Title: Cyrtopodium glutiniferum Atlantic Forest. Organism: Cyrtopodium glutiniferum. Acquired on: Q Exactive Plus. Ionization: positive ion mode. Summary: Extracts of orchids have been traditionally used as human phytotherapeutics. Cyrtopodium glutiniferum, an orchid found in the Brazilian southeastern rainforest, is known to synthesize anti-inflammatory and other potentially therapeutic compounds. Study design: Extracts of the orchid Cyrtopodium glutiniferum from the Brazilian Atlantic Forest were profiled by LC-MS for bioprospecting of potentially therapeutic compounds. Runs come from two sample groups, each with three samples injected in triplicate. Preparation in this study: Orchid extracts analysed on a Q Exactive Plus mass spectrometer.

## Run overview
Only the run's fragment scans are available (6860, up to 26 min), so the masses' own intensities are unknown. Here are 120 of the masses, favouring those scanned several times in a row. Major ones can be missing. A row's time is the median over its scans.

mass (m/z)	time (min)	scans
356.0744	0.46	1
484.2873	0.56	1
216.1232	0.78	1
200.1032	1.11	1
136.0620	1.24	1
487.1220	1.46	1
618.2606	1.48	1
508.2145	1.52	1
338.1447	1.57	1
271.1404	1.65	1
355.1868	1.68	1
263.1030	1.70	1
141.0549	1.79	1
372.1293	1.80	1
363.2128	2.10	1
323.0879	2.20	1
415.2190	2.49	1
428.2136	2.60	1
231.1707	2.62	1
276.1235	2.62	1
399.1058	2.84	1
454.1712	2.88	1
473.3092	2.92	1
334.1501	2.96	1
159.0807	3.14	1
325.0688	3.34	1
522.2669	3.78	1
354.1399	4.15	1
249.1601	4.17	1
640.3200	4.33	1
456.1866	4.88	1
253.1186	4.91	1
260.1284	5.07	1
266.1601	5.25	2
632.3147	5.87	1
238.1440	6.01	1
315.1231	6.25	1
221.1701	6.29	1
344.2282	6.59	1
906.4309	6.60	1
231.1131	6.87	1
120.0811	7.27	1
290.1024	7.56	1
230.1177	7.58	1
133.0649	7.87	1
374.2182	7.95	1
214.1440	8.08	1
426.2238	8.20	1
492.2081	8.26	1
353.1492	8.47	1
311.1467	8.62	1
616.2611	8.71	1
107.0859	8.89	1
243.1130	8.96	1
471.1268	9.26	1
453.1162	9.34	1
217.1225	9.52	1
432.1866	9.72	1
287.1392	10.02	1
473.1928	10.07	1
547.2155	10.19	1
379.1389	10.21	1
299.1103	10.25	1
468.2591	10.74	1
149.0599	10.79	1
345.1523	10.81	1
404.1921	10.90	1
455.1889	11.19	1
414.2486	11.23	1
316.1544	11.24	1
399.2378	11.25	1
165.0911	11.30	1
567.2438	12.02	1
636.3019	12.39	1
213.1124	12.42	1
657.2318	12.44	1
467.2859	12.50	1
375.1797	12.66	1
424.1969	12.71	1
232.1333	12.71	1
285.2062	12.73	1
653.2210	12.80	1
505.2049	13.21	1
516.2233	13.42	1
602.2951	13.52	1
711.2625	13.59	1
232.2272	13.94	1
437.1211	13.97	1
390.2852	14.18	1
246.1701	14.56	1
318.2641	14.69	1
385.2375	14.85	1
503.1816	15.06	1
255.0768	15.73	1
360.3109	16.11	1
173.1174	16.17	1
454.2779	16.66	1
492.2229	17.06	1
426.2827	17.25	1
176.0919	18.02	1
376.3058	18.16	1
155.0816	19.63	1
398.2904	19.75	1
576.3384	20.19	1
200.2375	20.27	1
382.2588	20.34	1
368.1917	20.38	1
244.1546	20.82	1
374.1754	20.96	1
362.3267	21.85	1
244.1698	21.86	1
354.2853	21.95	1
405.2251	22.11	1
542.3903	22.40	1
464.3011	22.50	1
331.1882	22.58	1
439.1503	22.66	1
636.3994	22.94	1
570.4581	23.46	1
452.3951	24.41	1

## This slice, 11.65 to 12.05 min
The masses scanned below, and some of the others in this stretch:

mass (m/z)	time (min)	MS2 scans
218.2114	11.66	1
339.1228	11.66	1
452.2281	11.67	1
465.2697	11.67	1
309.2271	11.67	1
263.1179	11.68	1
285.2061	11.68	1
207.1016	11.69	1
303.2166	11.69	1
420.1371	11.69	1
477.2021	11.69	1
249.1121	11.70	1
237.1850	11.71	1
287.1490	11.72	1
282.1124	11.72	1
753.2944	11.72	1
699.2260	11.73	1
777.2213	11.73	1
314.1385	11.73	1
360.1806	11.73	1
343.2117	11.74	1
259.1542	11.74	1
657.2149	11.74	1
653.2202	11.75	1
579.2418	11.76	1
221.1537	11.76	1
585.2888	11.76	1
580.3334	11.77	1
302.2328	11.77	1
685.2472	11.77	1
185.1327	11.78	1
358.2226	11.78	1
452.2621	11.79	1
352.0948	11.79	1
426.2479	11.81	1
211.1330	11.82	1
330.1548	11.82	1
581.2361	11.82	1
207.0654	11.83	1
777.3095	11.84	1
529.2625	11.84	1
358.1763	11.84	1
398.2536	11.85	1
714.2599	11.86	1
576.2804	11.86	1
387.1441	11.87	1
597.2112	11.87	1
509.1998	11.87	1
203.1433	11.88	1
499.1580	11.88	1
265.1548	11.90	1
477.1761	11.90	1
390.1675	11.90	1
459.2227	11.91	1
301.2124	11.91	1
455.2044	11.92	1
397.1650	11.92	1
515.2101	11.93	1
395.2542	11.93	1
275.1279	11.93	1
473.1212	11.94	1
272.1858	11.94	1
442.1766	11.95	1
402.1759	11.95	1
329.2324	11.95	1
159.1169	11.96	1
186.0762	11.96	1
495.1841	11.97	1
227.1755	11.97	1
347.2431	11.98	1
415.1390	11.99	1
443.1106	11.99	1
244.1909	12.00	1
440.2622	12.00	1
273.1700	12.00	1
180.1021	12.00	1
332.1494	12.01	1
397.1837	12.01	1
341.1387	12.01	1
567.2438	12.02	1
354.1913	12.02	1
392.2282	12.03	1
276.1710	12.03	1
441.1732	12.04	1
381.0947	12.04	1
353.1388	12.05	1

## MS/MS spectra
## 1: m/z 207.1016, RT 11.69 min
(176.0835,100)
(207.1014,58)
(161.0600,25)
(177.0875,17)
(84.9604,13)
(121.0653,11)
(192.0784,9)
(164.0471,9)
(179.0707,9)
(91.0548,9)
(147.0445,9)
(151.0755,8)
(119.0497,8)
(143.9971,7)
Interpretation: The ion is C12H15O3+. Estimated probability 1.00.
Peak formulas, by exact mass: 91.0548 C7H7+ (loss of C5H8O3) | 119.0497 C8H7O+ (loss of C4H8O2) | 121.0653 C8H9O+ (loss of C4H6O2) | 147.0445 C9H7O2+ (loss of C3H8O) | 151.0755 C9H11O2+ (loss of C3H4O) | 161.0600 C10H9O2+ (loss of C2H6O) | 176.0835 C11H12O2+• | 179.0707 C10H11O3+ (loss of C2H4) | 207.1014 C12H15O3+ precursor

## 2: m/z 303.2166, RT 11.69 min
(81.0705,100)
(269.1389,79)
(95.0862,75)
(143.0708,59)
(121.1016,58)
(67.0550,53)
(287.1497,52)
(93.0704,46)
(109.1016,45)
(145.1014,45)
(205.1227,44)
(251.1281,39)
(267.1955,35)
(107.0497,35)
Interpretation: Tentative composition C16H31O5+. Estimated probability 0.77.
Peak formulas, by exact mass: 67.0550 C5H7+ | 81.0705 C6H9+ | 93.0704 C7H9+ | 95.0862 C7H11+ | 107.0497 C7H7O+ | 109.1016 C8H13+ (loss of C8H18O5) | 121.1016 C9H13+ | 143.0708 C7H11O3+ (loss of C9H20O2) | 145.1014 C11H13+ | 205.1227 C13H17O2+

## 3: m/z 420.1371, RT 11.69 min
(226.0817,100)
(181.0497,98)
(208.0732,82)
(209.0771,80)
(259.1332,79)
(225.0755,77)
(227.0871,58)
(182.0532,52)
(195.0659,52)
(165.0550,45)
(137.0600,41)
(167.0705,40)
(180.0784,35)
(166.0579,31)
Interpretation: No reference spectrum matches. No formula scored well.

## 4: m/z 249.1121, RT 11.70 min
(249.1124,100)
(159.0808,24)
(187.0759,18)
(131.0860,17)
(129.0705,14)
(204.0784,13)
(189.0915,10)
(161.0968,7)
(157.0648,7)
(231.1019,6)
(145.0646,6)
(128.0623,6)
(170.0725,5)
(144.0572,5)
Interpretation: The ion is C14H17O4+. Estimated probability 1.00.
Peak formulas, by exact mass: 128.0623 C10H8+• | 129.0705 C10H9+ (loss of C4H8O4) | 131.0860 C10H11+ (loss of C4H6O4) | 144.0572 C10H8O+• | 145.0646 C10H9O+ (loss of C4H8O3) | 157.0648 C11H9O+ (loss of C3H8O3) | 159.0808 C11H11O+ (loss of C3H6O3) | 161.0968 C11H13O+ (loss of C3H4O3) | 170.0725 C12H10O+• | 187.0759 C12H11O2+ (loss of C2H6O2) | 189.0915 C12H13O2+ (loss of C2H4O2) | 204.0784 C12H12O3+• | 231.1019 C14H15O3+ (loss of H2O) | 249.1124 C14H17O4+ precursor

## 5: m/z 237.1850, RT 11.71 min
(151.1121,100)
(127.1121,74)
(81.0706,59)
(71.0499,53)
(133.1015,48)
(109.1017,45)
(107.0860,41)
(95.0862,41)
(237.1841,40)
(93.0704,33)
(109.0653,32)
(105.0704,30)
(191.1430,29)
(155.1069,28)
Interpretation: The ion is C15H25O2+. Estimated probability 1.00.
Peak formulas, by exact mass: 71.0499 C4H7O+ (loss of C11H18O) | 81.0706 C6H9+ (loss of C9H16O2) | 93.0704 C7H9+ (loss of C8H16O2) | 95.0862 C7H11+ (loss of C8H14O2) | 105.0704 C8H9+ (loss of C7H16O2) | 107.0860 C8H11+ (loss of C7H14O2) | 109.0653 C7H9O+ (loss of C8H16O) | 109.1017 C8H13+ (loss of C7H12O2) | 127.1121 C8H15O+ (loss of C7H10O) | 133.1015 C10H13+ (loss of C5H12O2) | 151.1121 C10H15O+ (loss of C5H10O) | 155.1069 C9H15O2+ (loss of C6H10) | 191.1430 C13H19O+ (loss of C2H6O) | 237.1841 C15H25O2+ precursor

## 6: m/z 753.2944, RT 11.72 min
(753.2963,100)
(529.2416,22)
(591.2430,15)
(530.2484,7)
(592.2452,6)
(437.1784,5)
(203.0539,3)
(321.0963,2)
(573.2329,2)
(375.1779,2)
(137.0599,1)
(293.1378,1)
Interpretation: Likely formula C34H50O17 ([M+Na]+, ion C34H50NaO17+). Estimated probability 0.97.
Peak formulas, by exact mass: 137.0599 C8H9O2+ | 203.0539 C6H12NaO6+ | 293.1378 C14H22NaO5+ | 321.0963 C14H18NaO7+ | 529.2416 C27H38NaO9+ | 573.2329 C28H38NaO11+ (loss of C6H12O6) | 591.2430 C28H40NaO12+ (loss of C6H10O5) | 753.2963 C34H50NaO17+ precursor

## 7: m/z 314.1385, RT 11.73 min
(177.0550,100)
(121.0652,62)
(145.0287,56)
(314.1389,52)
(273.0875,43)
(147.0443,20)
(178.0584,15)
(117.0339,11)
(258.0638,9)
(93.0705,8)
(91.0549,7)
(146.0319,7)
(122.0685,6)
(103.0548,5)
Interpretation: Level 3: C18H19NO4 | [M+H]+ | feruloyltyramine or isomer | C(Cc1ccc(O)cc1)NC(=O)C=Cc1ccc(O)c(OC)c1. (Phenols).
Peak formulas, by exact mass: 91.0549 C7H7+ | 93.0705 C7H9+ | 103.0548 C8H7+ | 117.0339 C8H5O+ (loss of C10H15NO3) | 121.0652 C8H9O+ (loss of C10H11NO3) | 145.0287 C9H5O2+ (loss of C9H15NO2) | 177.0550 C10H9O3+ (loss of C8H11NO) | 314.1389 C18H20NO4+ precursor

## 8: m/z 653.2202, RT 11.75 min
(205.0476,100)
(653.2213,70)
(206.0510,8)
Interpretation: Likely formula C32H38O13 ([M+Na]+, ion C32H38NaO13+). Estimated probability 0.97.
Peak formulas, by exact mass: 205.0476 C9H10NaO4+ | 653.2213 C32H38NaO13+ precursor

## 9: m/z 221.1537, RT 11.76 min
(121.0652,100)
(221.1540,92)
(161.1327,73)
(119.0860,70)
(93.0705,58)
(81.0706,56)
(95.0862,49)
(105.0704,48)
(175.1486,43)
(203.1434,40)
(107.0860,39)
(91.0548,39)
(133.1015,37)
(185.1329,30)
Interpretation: The ion is C14H21O2+. Estimated probability 1.00.
Peak formulas, by exact mass: 81.0706 C6H9+ (loss of C8H12O2) | 91.0548 C7H7+ (loss of C7H14O2) | 93.0705 C7H9+ (loss of C7H12O2) | 95.0862 C7H11+ (loss of C7H10O2) | 105.0704 C8H9+ (loss of C6H12O2) | 107.0860 C8H11+ (loss of C6H10O2) | 119.0860 C9H11+ (loss of C5H10O2) | 121.0652 C8H9O+ (loss of C6H12O) | 133.1015 C10H13+ (loss of C4H8O2) | 161.1327 C12H17+ (loss of C2H4O2) | 175.1486 C13H19+ (loss of CH2O2) | 185.1329 C14H17+ (loss of 2 H2O) | 203.1434 C14H19O+ (loss of H2O) | 221.1540 C14H21O2+ precursor

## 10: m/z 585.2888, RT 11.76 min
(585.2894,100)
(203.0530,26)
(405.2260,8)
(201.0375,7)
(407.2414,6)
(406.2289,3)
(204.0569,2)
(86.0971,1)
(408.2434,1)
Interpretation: Likely formula C27H46O12 ([M+Na]+, ion C27H46NaO12+). Estimated probability 0.98. Class: Prenol lipids.
Peak formulas, by exact mass: 201.0375 C6H10NaO6+ | 203.0530 C6H12NaO6+ | 405.2260 C21H34NaO6+ (loss of C6H12O6) | 407.2414 C21H36NaO6+ (loss of C6H10O6) | 585.2894 C27H46NaO12+ precursor

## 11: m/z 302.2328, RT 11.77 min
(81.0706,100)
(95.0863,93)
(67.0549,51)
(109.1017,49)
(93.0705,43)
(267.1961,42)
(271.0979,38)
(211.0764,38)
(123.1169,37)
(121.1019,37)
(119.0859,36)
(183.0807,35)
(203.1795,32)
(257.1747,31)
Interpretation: Likely formula C16H28O4 ([M+NH4]+, ion C16H32NO4+). Estimated probability 0.97.
Peak formulas, by exact mass: 67.0549 C5H7+ | 81.0706 C6H9+ | 93.0705 C7H9+ | 95.0863 C7H11+ | 109.1017 C8H13+ (loss of C8H19NO4) | 119.0859 C9H11+ | 121.1019 C9H13+ | 123.1169 C9H15+ (loss of C7H17NO4) | 203.1795 C15H23+ | 267.1961 C16H27O3+ (loss of H2O + NH3)

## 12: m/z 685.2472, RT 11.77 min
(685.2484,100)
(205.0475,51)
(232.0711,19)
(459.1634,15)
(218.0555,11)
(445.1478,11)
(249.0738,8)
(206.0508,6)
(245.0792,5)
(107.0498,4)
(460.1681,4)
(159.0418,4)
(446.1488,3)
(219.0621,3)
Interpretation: Likely formula C33H42O14 ([M+Na]+, ion C33H42NaO14+). Estimated probability 0.98.
Peak formulas, by exact mass: 107.0498 C7H7O+ | 159.0418 C8H8NaO2+ | 205.0475 C9H10NaO4+ | 218.0555 C10H11NaO4+• | 232.0711 C11H13NaO4+• | 245.0792 C12H14NaO4+ | 249.0738 C11H14NaO5+ | 445.1478 C21H26NaO9+ | 459.1634 C22H28NaO9+ | 685.2484 C33H42NaO14+ precursor

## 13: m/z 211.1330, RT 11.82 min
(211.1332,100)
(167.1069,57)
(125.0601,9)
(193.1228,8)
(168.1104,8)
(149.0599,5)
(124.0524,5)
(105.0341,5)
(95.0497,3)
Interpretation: The ion is C12H19O3+. Estimated probability 1.00.
Peak formulas, by exact mass: 95.0497 C6H7O+ (loss of C6H12O2) | 105.0341 C7H5O+ | 125.0601 C7H9O2+ (loss of C5H10O) | 149.0599 C9H9O2+ | 167.1069 C10H15O2+ (loss of C2H4O) | 193.1228 C12H17O2+ (loss of H2O) | 211.1332 C12H19O3+ precursor

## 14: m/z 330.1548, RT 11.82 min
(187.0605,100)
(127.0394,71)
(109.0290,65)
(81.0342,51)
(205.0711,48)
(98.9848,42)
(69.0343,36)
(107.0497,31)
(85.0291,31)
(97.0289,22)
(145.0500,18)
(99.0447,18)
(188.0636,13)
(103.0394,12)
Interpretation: Likely formula C15H20O7 ([M+NH4]+, ion C15H24NO7+). Estimated probability 0.99.
Peak formulas, by exact mass: 69.0343 C4H5O+ | 81.0342 C5H5O+ | 85.0291 C4H5O2+ | 97.0289 C5H5O2+ | 99.0447 C5H7O2+ | 103.0394 C4H7O3+ | 107.0497 C7H7O+ | 109.0290 C6H5O2+ | 127.0394 C6H7O3+ | 145.0500 C6H9O4+ (loss of C9H15NO3) | 187.0605 C8H11O5+ (loss of C7H13NO2) | 205.0711 C8H13O6+ (loss of C7H11NO)

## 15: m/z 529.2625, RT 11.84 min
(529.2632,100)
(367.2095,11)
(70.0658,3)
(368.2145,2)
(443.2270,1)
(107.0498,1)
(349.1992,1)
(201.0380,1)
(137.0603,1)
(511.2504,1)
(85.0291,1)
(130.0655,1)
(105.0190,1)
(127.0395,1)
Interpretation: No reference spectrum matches. No formula scored well. Small ions: 137.0603 C8H9O2+, 130.0655 C9H8N+, 107.0498 C7H7O+, 85.0291 C4H5O2+, 70.0658 C4H8N+.

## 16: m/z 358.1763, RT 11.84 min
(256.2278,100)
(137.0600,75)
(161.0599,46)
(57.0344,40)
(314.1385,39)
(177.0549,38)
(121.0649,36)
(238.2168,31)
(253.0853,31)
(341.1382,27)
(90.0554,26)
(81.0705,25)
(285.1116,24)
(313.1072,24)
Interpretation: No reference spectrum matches. No formula scored well. Small ions: 121.0649 C8H9O+, 90.0554 C3H8NO2+, 81.0705 C6H9+.

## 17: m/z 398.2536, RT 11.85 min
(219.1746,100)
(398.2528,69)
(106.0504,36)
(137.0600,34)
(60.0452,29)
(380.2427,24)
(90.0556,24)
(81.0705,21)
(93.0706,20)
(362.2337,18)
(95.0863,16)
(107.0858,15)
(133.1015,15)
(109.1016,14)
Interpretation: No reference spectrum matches. No formula scored well. Precursor loses 2 H2O to 362.2337. Small ions: 133.1015 C10H13+, 109.1016 C8H13+, 107.0858 C8H11+, 106.0504 C3H8NO3+, 95.0863 C7H11+, 93.0706 C7H9+, 90.0556 C3H8NO2+, 81.0705 C6H9+.

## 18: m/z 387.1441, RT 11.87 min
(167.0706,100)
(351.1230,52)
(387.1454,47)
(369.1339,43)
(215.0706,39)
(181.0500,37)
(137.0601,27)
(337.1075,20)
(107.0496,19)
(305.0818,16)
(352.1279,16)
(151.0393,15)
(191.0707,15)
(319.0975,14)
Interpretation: Likely formula C21H22O7 ([M+H]+, ion C21H23O7+). Estimated probability 0.94.
Peak formulas, by exact mass: 107.0496 C7H7O+ | 137.0601 C8H9O2+ | 151.0393 C8H7O3+ | 167.0706 C9H11O3+ | 181.0500 C9H9O4+ | 191.0707 C11H11O3+ (loss of C10H12O4) | 215.0706 C13H11O3+ (loss of C8H12O4) | 305.0818 C19H13O4+ | 319.0975 C20H15O4+ | 337.1075 C20H17O5+ | 369.1339 C21H21O6+ (loss of H2O) | 387.1454 C21H23O7+ precursor

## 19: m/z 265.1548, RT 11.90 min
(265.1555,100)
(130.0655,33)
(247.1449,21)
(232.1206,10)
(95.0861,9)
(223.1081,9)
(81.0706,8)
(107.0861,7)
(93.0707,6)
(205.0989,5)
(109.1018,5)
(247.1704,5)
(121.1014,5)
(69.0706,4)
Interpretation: The ion is C14H21N2O3+. Estimated probability 0.98.
Peak formulas, by exact mass: 69.0706 C5H9+ (loss of C9H12N2O3) | 81.0706 C6H9+ (loss of C8H12N2O3) | 93.0707 C7H9+ (loss of C7H12N2O3) | 95.0861 C7H11+ (loss of C7H10N2O3) | 107.0861 C8H11+ (loss of C6H10N2O3) | 109.1018 C8H13+ (loss of C6H8N2O3) | 121.1014 C9H13+ (loss of C5H8N2O3) | 130.0655 C9H8N+ (loss of C5H13NO3) | 205.0989 C11H13N2O2+ (loss of C3H8O) | 223.1081 C11H15N2O3+ (loss of C3H6) | 247.1449 C14H19N2O2+ (loss of H2O) | 265.1555 C14H21N2O3+ precursor

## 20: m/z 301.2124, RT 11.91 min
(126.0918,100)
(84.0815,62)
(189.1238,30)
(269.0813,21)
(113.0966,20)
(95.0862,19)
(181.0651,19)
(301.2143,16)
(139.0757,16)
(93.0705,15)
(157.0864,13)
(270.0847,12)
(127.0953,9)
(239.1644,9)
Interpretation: Likely formula C15H28N2O4 ([M+H]+, ion C15H29N2O4+). Estimated probability 0.89. Class: Carboxylic acids and derivatives.
Peak formulas, by exact mass: 84.0815 C5H10N+ | 93.0705 C7H9+ | 95.0862 C7H11+ | 113.0966 C7H13O+ (loss of C8H16N2O3) | 126.0918 C7H12NO+ (loss of C8H17NO3) | 139.0757 C8H11O2+ (loss of C7H18N2O2) | 157.0864 C8H13O3+ (loss of C7H16N2O) | 189.1238 C8H17N2O3+ (loss of C7H12O) | 239.1644 C14H23O3+ (loss of CH6N2O) | 301.2143 C15H29N2O4+ precursor
Chance of each structure for C15H28N2O4 [M+H]+: CCCCCCC(=O)NC(CCCCNC(C)=O)C(=O)O (in silico): 9% | CCCCCCC(=O)NCCCCC(NC(C)=O)C(=O)O (in silico): 5% | not listed: 86%

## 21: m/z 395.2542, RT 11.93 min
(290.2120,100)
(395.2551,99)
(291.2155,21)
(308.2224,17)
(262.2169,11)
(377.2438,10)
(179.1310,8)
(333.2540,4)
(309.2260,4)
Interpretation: Likely formula C21H34N2O5 ([M+H]+, ion C21H35N2O5+). Estimated probability 0.73.
Peak formulas, by exact mass: 262.2169 C17H28NO+ (loss of C4H7NO4) | 290.2120 C18H28NO2+ (loss of C3H7NO3) | 308.2224 C18H30NO3+ (loss of C3H5NO2) | 333.2540 C20H33N2O2+ (loss of CH2O3) | 395.2551 C21H35N2O5+ precursor

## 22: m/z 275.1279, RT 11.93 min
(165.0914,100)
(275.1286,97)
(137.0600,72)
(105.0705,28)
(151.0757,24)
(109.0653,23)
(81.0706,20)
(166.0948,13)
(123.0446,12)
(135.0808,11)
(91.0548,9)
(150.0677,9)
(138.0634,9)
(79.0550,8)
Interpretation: The ion is C16H19O4+. Estimated probability 1.00. Class: Stilbenes.
Peak formulas, by exact mass: 79.0550 C6H7+ (loss of C10H12O4) | 81.0706 C6H9+ (loss of C10H10O4) | 91.0548 C7H7+ (loss of C9H12O4) | 105.0705 C8H9+ (loss of C8H10O4) | 109.0653 C7H9O+ (loss of C9H10O3) | 123.0446 C7H7O2+ (loss of C9H12O2) | 135.0808 C9H11O+ (loss of C7H8O3) | 137.0600 C8H9O2+ (loss of C8H10O2) | 151.0757 C9H11O2+ (loss of C7H8O2) | 165.0914 C10H13O2+ (loss of C6H6O2) | 275.1286 C16H19O4+ precursor

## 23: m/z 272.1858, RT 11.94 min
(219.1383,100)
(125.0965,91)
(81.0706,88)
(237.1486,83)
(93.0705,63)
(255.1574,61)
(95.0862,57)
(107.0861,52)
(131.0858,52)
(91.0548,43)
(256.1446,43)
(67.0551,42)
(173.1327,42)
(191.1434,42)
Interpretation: Likely formula C14H22O4 ([M+NH4]+, ion C14H26NO4+). Estimated probability 0.99.
Peak formulas, by exact mass: 67.0551 C5H7+ | 81.0706 C6H9+ (loss of C8H17NO4) | 91.0548 C7H7+ | 93.0705 C7H9+ (loss of C7H17NO4) | 95.0862 C7H11+ (loss of C7H15NO4) | 107.0861 C8H11+ (loss of C6H15NO4) | 125.0965 C8H13O+ (loss of C6H13NO3) | 131.0858 C10H11+ | 173.1327 C13H17+ | 191.1434 C13H19O+ | 219.1383 C14H19O2+ (loss of 2 H2O + NH3) | 237.1486 C14H21O3+ (loss of H2O + NH3)

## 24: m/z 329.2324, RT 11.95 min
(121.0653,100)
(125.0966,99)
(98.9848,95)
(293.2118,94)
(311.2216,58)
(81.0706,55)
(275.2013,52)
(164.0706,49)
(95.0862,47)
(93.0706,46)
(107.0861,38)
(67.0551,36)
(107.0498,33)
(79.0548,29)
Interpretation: The ion is C18H33O5+. Estimated probability 0.99.
Peak formulas, by exact mass: 67.0551 C5H7+ | 79.0548 C6H7+ | 81.0706 C6H9+ | 93.0706 C7H9+ | 95.0862 C7H11+ | 107.0498 C7H7O+ | 107.0861 C8H11+ | 121.0653 C8H9O+ | 125.0966 C8H13O+ | 275.2013 C18H27O2+ (loss of 3 H2O) | 293.2118 C18H29O3+ (loss of 2 H2O)

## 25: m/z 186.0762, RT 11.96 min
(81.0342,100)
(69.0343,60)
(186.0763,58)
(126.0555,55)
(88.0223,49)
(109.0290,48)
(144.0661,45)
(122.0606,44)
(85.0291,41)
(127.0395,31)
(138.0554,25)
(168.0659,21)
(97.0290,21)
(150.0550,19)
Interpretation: The ion is C8H12NO4+. Estimated probability 1.00.
Peak formulas, by exact mass: 69.0343 C4H5O+ (loss of C4H7NO3) | 81.0342 C5H5O+ (loss of C3H7NO3) | 85.0291 C4H5O2+ (loss of C4H7NO2) | 97.0290 C5H5O2+ (loss of C3H7NO2) | 109.0290 C6H5O2+ (loss of C2H7NO2) | 122.0606 C7H8NO+ (loss of CH2O2 + H2O) | 126.0555 C6H8NO2+ (loss of C2H4O2) | 127.0395 C6H7O3+ (loss of C2H5NO) | 138.0554 C7H8NO2+ (loss of CH4O2) | 144.0661 C6H10NO3+ (loss of C2H2O) | 150.0550 C8H8NO2+ (loss of 2 H2O) | 168.0659 C8H10NO3+ (loss of H2O) | 186.0763 C8H12NO4+ precursor

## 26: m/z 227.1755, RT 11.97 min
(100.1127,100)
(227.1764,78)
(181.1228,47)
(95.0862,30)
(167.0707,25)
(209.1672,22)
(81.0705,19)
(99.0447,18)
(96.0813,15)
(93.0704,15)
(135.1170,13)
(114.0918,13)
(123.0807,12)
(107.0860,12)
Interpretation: Tentative composition C12H23N2O2+. Estimated probability 0.72.
Peak formulas, by exact mass: 81.0705 C6H9+ (loss of C6H14N2O2) | 93.0704 C7H9+ (loss of C5H14N2O2) | 95.0862 C7H11+ (loss of C5H12N2O2) | 96.0813 C6H10N+ (loss of C6H13NO2) | 99.0447 C5H7O2+ (loss of C7H16N2) | 100.1127 C6H14N+ (loss of C6H9NO2) | 107.0860 C8H11+ (loss of C4H12N2O2) | 114.0918 C6H12NO+ (loss of C6H11NO) | 123.0807 C8H11O+ (loss of C4H12N2O) | 135.1170 C10H15+ (loss of C2H8N2O2) | 181.1228 C11H17O2+ (loss of CH6N2) | 227.1764 C12H23N2O2+ precursor

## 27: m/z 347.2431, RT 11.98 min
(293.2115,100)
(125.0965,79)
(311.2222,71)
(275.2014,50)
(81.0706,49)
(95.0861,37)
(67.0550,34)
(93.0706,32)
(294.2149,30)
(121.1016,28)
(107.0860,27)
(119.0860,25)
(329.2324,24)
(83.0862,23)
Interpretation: Likely formula C18H34O6 ([M+H]+, ion C18H35O6+). Estimated probability 0.96.
Peak formulas, by exact mass: 67.0550 C5H7+ | 81.0706 C6H9+ | 83.0862 C6H11+ | 93.0706 C7H9+ | 95.0861 C7H11+ | 107.0860 C8H11+ | 119.0860 C9H11+ | 121.1016 C9H13+ | 125.0965 C8H13O+ | 275.2014 C18H27O2+ | 293.2115 C18H29O3+ (loss of 3 H2O) | 311.2222 C18H31O4+ (loss of 2 H2O)

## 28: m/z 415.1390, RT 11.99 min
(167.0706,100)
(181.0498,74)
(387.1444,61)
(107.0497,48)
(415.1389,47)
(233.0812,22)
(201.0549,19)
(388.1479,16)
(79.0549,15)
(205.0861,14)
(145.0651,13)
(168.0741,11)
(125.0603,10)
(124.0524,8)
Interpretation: The ion is C22H23O8+. Estimated probability 0.99.
Peak formulas, by exact mass: 79.0549 C6H7+ | 107.0497 C7H7O+ | 125.0603 C7H9O2+ | 145.0651 C10H9O+ | 167.0706 C9H11O3+ | 181.0498 C9H9O4+ | 201.0549 C12H9O3+ | 205.0861 C12H13O3+ | 233.0812 C13H13O4+ (loss of C9H10O4) | 387.1444 C21H23O7+ (loss of CO) | 415.1389 C22H23O8+ precursor
Chance of each structure: COc1cc(C=C(C=O)C(C=O)=Cc2cc(OC)c(O)c(OC)c2)cc(OC)c1O as [M+H]+: 19% | C=C(C(=O)c1cc(OC)c(O)c(OC)c1)C(CO)C(=O)c1cc(OC)c(O)c(OC)c1 as [M+H-H2O]+: 7% | COc1cc(C2OC(=O)C3C(c4cc(OC)c(O)c(OC)c4)OCC23)cc(OC)c1O as [M+H-H2O]+ (in silico): 4% | not listed: 70%

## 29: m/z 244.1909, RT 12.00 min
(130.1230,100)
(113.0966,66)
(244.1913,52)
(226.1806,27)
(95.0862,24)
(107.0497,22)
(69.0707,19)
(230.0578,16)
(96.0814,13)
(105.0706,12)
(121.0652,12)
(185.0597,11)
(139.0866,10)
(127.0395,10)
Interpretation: Likely formula C13H25NO3 ([M+H]+, ion C13H26NO3+). Estimated probability 0.96.
Peak formulas, by exact mass: 69.0707 C5H9+ (loss of C8H17NO3) | 95.0862 C7H11+ (loss of C6H15NO3) | 96.0814 C6H10N+ (loss of C7H16O3) | 105.0706 C8H9+ | 107.0497 C7H7O+ | 113.0966 C7H13O+ (loss of C6H13NO2) | 121.0652 C8H9O+ | 127.0395 C6H7O3+ | 130.1230 C7H16NO+ (loss of C6H10O2) | 226.1806 C13H24NO2+ (loss of H2O) | 244.1913 C13H26NO3+ precursor
Chance of each structure for C13H25NO3 [M+H]+: 6-hydroxy-N-(6-oxoheptyl)hexanamide, CC(=O)CCCCCNC(=O)CCCCCO: 26% | not listed: 74%

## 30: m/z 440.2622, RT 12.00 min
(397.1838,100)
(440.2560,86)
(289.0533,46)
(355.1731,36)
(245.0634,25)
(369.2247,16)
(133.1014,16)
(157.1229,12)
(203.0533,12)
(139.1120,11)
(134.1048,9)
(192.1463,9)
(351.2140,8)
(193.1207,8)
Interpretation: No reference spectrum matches. No formula scored well. Small ions: 157.1229 C9H17O2+, 139.1120 C9H15O+, 133.1014 C10H13+.

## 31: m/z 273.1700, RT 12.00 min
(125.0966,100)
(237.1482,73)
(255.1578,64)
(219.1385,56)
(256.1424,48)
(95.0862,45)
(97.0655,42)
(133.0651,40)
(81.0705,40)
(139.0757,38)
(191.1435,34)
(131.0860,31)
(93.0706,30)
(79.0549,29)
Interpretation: Likely formula C14H24O5 ([M+H]+, ion C14H25O5+). Estimated probability 0.92.
Peak formulas, by exact mass: 79.0549 C6H7+ (loss of C8H18O5) | 81.0705 C6H9+ (loss of C8H16O5) | 93.0706 C7H9+ (loss of C7H16O5) | 95.0862 C7H11+ (loss of C7H14O5) | 97.0655 C6H9O+ (loss of C8H16O4) | 125.0966 C8H13O+ (loss of C6H12O4) | 131.0860 C10H11+ | 133.0651 C9H9O+ | 139.0757 C8H11O2+ (loss of C6H14O3) | 191.1435 C13H19O+ | 219.1385 C14H19O2+ (loss of 3 H2O)

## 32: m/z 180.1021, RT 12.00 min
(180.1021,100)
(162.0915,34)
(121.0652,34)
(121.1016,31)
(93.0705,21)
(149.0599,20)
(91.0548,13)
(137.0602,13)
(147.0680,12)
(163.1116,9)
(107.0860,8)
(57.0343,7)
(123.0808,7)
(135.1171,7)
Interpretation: The ion is C10H14NO2+. Estimated probability 0.99.
Peak formulas, by exact mass: 57.0343 C3H5O+ (loss of C7H9NO) | 91.0548 C7H7+ (loss of C3H7NO2) | 93.0705 C7H9+ (loss of C3H5NO2) | 107.0860 C8H11+ (loss of C2H3NO2) | 121.0652 C8H9O+ (loss of C2H5NO) | 121.1016 C9H13+ (loss of CHNO2) | 123.0808 C8H11O+ (loss of C2H3NO) | 137.0602 C8H9O2+ (loss of C2H5N) | 147.0680 C9H9NO+• | 149.0599 C9H9O2+ (loss of CH5N) | 162.0915 C10H12NO+ (loss of H2O) | 180.1021 C10H14NO2+ precursor

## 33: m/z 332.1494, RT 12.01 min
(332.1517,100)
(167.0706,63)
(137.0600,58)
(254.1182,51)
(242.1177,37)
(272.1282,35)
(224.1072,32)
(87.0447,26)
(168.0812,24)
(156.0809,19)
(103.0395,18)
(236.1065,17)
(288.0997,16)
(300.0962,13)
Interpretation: Likely formula C18H21NO5 ([M+H]+, ion C18H22NO5+). Estimated probability 0.84.
Peak formulas, by exact mass: 87.0447 C4H7O2+ | 103.0395 C4H7O3+ | 137.0600 C8H9O2+ (loss of C10H13NO3) | 156.0809 C11H10N+ (loss of C7H12O5) | 167.0706 C9H11O3+ (loss of C9H11NO2) | 168.0812 C12H10N+ (loss of C6H12O5) | 224.1072 C15H14NO+ (loss of C3H8O4) | 242.1177 C15H16NO2+ (loss of C3H6O3) | 254.1182 C16H16NO2+ (loss of C2H6O3) | 288.0997 C16H16O5+• | 332.1517 C18H22NO5+ precursor

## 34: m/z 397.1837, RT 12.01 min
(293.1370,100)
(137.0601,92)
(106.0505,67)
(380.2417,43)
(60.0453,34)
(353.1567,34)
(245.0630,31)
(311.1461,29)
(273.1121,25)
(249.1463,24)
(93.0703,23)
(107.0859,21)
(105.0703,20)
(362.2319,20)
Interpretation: Likely formula C18H30O8 ([M+Na]+, ion C18H30NaO8+). Estimated probability 0.93.
Peak formulas, by exact mass: 93.0703 C7H9+ | 105.0703 C8H9+ | 107.0859 C8H11+ | 137.0601 C8H9O2+ | 249.1463 C13H22NaO3+ (loss of C5H8O5) | 293.1370 C14H22NaO5+ (loss of C4H8O3)

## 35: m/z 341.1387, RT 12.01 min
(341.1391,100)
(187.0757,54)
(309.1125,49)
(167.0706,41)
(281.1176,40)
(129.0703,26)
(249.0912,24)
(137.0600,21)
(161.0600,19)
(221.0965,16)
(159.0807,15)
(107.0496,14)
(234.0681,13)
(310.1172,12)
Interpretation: The ion is C20H21O5+. Estimated probability 1.00.
Peak formulas, by exact mass: 107.0496 C7H7O+ | 129.0703 C10H9+ | 137.0600 C8H9O2+ | 159.0807 C11H11O+ (loss of C9H10O4) | 161.0600 C10H9O2+ (loss of C10H12O3) | 167.0706 C9H11O3+ (loss of C11H10O2) | 187.0757 C12H11O2+ (loss of C8H10O3) | 221.0965 C16H13O+ (loss of C4H8O4) | 234.0681 C16H10O2+• | 249.0912 C17H13O2+ (loss of C3H8O3) | 281.1176 C18H17O3+ (loss of C2H4O2) | 309.1125 C19H17O4+ (loss of CH4O) | 341.1391 C20H21O5+ precursor

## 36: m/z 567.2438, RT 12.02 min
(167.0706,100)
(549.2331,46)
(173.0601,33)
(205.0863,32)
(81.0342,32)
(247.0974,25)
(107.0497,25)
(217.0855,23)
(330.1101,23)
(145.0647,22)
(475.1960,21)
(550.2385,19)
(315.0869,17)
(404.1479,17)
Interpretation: Likely formula C28H38O12 ([M+H]+, ion C28H39O12+). Estimated probability 0.98. Class: Furanoid lignans.
Peak formulas, by exact mass: 81.0342 C5H5O+ | 107.0497 C7H7O+ | 145.0647 C10H9O+ | 167.0706 C9H11O3+ | 173.0601 C11H9O2+ | 205.0863 C12H13O3+ | 247.0974 C14H15O4+ | 315.0869 C17H15O6+ | 404.1479 C21H24O8+•
Chance of each structure for C28H38O12 [M+H]+: COc1cc(C2OCC3C(c4cc(OC)c(OC(CO)CO)c(OC)c4)OCC23)cc(OC)c1OC(CO)CO (in silico): 12% | not listed: 88%

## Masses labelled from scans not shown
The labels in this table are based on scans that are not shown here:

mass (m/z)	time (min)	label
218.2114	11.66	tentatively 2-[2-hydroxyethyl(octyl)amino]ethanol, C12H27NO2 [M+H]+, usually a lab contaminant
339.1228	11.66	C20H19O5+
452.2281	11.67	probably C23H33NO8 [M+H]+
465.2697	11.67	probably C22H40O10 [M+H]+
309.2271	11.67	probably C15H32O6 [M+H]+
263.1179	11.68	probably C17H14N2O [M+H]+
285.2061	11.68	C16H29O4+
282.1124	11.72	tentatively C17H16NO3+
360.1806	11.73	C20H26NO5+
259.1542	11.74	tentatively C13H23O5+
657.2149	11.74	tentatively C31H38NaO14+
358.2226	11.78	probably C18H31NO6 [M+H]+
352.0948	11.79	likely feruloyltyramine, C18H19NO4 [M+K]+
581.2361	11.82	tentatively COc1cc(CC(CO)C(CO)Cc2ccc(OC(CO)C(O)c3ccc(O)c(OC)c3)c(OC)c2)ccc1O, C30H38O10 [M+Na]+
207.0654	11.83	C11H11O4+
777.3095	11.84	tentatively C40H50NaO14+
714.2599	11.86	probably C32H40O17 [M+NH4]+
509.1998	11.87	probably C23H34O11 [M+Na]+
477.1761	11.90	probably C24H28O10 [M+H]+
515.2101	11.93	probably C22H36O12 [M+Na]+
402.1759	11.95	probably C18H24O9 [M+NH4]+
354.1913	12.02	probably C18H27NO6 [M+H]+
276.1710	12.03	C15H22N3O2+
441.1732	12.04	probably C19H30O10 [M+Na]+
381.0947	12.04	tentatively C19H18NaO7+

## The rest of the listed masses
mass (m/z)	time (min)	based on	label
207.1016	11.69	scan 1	C12H15O3+
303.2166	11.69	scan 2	tentatively C16H31O5+
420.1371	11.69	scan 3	unknown
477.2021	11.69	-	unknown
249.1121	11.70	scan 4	C14H17O4+
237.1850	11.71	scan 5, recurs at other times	C15H25O2+ (perhaps background, or a peak's tail)
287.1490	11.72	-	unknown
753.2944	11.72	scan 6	probably C34H50O17 [M+Na]+
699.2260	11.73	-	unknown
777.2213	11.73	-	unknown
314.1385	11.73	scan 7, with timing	probably [M+H]+ of the molecule that gives 352.0948 (likely feruloyltyramine)
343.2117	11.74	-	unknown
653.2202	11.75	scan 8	probably C32H38O13 [M+Na]+
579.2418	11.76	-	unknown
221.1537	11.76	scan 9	C14H21O2+
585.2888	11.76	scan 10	probably C27H46O12 [M+Na]+
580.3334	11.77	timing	probably [M+NH4]+ of the molecule that gives 585.2888 (C27H46O12)
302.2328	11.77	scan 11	probably C16H28O4 [M+NH4]+
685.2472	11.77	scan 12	probably C33H42O14 [M+Na]+
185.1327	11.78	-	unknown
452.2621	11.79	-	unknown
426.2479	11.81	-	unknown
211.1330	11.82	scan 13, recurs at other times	C12H19O3+ (perhaps background, or a peak's tail)
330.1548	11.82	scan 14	probably C15H20O7 [M+NH4]+
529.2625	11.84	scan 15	unknown
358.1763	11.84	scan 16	unknown
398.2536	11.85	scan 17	unknown
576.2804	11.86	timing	probably [M+NH4]+ of the molecule that gives 581.2361 (C30H38O10)
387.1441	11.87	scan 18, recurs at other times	probably C21H22O7 [M+H]+ (perhaps background, or a peak's tail)
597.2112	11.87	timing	probably [M+K]+ of the molecule that gives 581.2361 (C30H38O10)
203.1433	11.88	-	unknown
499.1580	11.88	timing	probably [M+Na]+ of the molecule that gives 477.1761 (C24H28O10)
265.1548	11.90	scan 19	C14H21N2O3+
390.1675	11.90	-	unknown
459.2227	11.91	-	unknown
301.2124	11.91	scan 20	probably C15H28N2O4 [M+H]+
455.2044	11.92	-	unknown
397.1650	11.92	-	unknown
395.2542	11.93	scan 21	probably C21H34N2O5 [M+H]+
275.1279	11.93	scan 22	C16H19O4+
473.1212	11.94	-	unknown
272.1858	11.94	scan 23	probably C14H22O4 [M+NH4]+
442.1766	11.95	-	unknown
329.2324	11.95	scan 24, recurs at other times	C18H33O5+ (perhaps background, or a peak's tail)
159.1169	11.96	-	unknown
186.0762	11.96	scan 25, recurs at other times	C8H12NO4+ (perhaps background, or a peak's tail)
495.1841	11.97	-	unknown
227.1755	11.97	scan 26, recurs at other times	tentatively C12H23N2O2+ (perhaps background, or a peak's tail)
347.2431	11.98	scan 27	probably C18H34O6 [M+H]+
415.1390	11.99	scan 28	C22H23O8+
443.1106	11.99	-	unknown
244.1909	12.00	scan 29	probably C13H25NO3 [M+H]+
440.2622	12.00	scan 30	unknown
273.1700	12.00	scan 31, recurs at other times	probably C14H24O5 [M+H]+ (perhaps background, or a peak's tail)
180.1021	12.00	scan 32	C10H14NO2+
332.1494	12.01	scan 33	probably C18H21NO5 [M+H]+
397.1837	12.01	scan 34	probably C18H30O8 [M+Na]+
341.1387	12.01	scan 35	C20H21O5+
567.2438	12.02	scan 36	probably C28H38O12 [M+H]+
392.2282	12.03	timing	probably [M+NH4]+ of the molecule that gives 397.1837 (C18H30O8)
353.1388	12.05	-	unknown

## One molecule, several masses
- At 11.76 min, 2 masses probably come from one molecule, C27H46O12: 585.2888 [M+Na]+ and 580.3334 [M+NH4]+.
- At 11.79 min, 2 masses probably come from one molecule, likely feruloyltyramine (C18H19NO4): 352.0948 [M+K]+ and 314.1385 [M+H]+.
- At 11.82 min, 3 masses probably come from one molecule, tentatively COc1cc(CC(CO)C(CO)Cc2ccc(OC(CO)C(O)c3ccc(O)c(OC)c3)c(OC)c2)ccc1O (C30H38O10): 581.2361 [M+Na]+, 576.2804 [M+NH4]+ and 597.2112 [M+K]+.
- At 11.90 min, 2 masses probably come from one molecule, C24H28O10: 477.1761 [M+H]+ and 499.1580 [M+Na]+.
- At 12.01 min, 2 masses probably come from one molecule, C18H30O8: 397.1837 [M+Na]+ and 392.2282 [M+NH4]+.